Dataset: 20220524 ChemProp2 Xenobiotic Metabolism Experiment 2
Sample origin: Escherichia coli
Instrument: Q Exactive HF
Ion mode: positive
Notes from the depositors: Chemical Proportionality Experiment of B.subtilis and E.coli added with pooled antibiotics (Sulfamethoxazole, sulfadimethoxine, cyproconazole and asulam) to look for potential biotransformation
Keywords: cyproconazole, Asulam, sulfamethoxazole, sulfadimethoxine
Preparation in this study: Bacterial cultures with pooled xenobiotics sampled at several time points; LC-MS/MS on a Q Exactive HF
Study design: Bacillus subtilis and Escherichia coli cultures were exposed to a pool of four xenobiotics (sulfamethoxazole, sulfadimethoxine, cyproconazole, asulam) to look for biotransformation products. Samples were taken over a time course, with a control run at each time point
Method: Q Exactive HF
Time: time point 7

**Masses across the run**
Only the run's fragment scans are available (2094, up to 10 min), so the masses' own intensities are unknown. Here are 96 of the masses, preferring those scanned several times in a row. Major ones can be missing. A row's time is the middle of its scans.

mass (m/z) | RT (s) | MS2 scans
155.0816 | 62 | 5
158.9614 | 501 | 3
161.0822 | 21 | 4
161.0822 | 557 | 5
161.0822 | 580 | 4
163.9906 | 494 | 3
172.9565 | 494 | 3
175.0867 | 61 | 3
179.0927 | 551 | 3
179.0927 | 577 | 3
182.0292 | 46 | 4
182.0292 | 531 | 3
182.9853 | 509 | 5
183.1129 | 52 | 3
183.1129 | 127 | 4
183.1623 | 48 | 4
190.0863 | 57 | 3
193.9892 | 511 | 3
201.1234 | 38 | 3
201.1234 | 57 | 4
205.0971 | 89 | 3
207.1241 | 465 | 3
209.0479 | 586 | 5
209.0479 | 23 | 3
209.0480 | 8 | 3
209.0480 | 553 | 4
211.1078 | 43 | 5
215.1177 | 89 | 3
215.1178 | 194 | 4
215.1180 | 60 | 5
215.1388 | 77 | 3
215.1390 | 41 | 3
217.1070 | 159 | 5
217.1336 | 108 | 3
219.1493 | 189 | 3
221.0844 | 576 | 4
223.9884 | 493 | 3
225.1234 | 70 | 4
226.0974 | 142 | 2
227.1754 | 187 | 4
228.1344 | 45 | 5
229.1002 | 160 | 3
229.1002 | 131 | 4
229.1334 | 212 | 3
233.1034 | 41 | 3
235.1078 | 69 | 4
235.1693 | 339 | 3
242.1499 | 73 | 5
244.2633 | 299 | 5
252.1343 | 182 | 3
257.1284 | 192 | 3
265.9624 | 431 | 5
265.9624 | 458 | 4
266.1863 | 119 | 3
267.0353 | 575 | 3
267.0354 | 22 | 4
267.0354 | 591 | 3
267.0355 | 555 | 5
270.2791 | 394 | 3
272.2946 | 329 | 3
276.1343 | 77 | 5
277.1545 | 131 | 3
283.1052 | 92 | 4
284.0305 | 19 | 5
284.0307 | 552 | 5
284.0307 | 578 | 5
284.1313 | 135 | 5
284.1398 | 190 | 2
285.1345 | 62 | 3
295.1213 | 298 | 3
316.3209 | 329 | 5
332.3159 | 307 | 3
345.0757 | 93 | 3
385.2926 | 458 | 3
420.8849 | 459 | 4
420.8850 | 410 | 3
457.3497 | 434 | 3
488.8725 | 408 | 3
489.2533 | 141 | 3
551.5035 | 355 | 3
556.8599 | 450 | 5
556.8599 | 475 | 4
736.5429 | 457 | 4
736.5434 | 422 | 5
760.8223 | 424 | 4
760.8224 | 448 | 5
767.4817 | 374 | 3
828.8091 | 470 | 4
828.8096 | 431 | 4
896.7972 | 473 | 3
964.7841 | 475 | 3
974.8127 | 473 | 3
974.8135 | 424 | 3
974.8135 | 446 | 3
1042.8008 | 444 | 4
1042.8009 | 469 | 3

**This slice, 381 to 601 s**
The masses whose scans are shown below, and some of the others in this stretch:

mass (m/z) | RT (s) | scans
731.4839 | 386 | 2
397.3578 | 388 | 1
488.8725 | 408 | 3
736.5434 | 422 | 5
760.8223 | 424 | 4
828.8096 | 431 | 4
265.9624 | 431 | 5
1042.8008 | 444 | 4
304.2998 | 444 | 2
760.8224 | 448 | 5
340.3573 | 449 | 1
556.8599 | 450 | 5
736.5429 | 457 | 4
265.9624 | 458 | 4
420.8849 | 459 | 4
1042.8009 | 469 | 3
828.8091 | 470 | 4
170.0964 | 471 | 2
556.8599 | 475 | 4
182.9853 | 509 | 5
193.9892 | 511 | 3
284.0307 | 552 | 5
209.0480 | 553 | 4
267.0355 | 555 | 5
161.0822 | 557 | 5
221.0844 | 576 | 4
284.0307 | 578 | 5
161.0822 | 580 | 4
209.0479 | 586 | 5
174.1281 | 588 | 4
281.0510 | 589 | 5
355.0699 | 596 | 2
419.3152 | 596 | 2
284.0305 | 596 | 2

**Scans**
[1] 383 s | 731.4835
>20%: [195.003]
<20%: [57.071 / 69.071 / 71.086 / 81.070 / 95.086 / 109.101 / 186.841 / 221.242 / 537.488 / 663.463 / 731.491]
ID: Likely formula C37H73O10P ([M+Na]+, ion C37H73NaO10P+). Confidence 0.94.
Peak assignments:
  57.071 C4H9+
  69.071 C5H9+
  71.086 C5H11+
  81.070 C6H9+
  95.086 C7H11+
  109.101 C8H13+
  195.003 C3H9NaO6P+
  731.491 C37H73NaO10P+ precursor

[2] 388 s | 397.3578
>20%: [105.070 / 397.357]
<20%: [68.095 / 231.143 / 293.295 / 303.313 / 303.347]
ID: The ion is C27H45N2+. Confidence 0.99.
Peak assignments:
  105.070 C8H9+
  293.295 C19H37N2+
  397.357 C27H45N2+ precursor

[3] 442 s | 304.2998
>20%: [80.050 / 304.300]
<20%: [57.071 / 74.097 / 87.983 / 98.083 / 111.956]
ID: The ion is C21H38N+. Confidence 1.00.
Peak assignments:
  57.071 C4H9+
  74.097 C4H12N+
  80.050 C5H6N+
  304.300 C21H38N+ precursor

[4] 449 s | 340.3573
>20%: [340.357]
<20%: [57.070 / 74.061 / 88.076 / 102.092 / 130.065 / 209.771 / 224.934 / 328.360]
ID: Likely formula C22H45NO ([M+H]+, ion C22H46NO+). Confidence 0.95.
Possible structures for C22H45NO [M+H]+ (probability):
  Docosanamide, CCCCCCCCCCCCCCCCCCCCCC(N)=O: 0.10
  4-octadecylmorpholine, CCCCCCCCCCCCCCCCCCN1CCOCC1: 0.07
  something else: 0.83
Peak assignments:
  57.070 C4H9+
  74.061 C3H8NO+
  88.076 C4H10NO+
  102.092 C5H12NO+
  340.357 C22H46NO+ precursor

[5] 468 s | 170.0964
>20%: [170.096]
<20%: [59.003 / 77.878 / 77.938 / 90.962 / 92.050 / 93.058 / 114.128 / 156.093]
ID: Ion formula probably C12H12N+. The call may need more than this one scan. Confidence 0.81.
Peak assignments:
  92.050 C6H6N+ (C6H6 lost)
  93.058 C6H7N+•
  170.096 C12H12N+ precursor

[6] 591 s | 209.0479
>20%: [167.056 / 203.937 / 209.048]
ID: Likely inorganic or metal-containing ion. This scan alone may not settle the call. Confidence 0.78.

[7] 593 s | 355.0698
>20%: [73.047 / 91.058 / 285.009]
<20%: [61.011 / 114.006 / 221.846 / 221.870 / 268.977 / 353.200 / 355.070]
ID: Likely siloxane background ion. Confidence 0.95.

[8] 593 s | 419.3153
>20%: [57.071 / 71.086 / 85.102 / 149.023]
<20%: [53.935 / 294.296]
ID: Likely formula C26H42O4 ([M+H]+, ion C26H43O4+). Confidence 0.98.
Peak assignments:
  57.071 C4H9+
  71.086 C5H11+
  85.102 C6H13+
  149.023 C8H5O3+

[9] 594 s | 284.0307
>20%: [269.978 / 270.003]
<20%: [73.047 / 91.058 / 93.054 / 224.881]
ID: Likely inorganic or metal-containing ion. This scan alone may not settle the call. Confidence 0.76.

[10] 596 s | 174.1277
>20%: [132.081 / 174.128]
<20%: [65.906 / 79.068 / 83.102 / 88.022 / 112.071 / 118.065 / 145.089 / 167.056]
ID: Likely formula C12H15N ([M+H]+, ion C12H16N+).

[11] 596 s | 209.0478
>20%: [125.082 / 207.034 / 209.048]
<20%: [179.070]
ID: Likely inorganic or metal-containing ion. This scan alone may not settle the call. Confidence 0.78.

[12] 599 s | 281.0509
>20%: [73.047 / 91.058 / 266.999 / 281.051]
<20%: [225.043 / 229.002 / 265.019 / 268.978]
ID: Likely siloxane background ion. Confidence 0.95.

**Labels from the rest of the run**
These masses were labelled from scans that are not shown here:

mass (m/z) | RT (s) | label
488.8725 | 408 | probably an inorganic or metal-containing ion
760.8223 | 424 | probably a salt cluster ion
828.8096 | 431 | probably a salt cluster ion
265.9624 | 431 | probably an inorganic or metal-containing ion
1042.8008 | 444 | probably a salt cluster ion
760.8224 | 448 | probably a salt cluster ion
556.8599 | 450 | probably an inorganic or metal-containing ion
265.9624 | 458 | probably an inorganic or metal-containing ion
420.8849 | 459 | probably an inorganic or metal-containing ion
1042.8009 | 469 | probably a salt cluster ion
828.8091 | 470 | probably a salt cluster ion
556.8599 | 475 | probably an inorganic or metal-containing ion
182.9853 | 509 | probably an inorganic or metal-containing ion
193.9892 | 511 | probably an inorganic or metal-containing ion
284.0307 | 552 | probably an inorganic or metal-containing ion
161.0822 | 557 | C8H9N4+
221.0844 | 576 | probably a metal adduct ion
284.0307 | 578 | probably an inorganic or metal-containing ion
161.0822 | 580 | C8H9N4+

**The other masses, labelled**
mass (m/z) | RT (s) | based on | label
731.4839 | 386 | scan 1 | probably C37H73O10P [M+Na]+
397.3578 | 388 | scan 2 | C27H45N2+
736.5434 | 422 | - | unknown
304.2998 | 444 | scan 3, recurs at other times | C21H38N+ (perhaps background, or a peak's tail)
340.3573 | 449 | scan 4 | probably C22H45NO [M+H]+
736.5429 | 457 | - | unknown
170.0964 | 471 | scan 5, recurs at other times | tentatively C12H12N+ (perhaps background, or a peak's tail)
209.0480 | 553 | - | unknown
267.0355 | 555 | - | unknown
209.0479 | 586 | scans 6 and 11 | probably an inorganic or metal-containing ion
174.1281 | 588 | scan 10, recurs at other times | probably C12H15N [M+H]+ (perhaps background, or a peak's tail)
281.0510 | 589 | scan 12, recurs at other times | probably a siloxane background ion (perhaps background, or a peak's tail)
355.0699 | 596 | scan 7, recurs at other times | probably a siloxane background ion (perhaps background, or a peak's tail)
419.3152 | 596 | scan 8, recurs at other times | probably C26H42O4 [M+H]+ (perhaps background, or a peak's tail)
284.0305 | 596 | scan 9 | probably an inorganic or metal-containing ion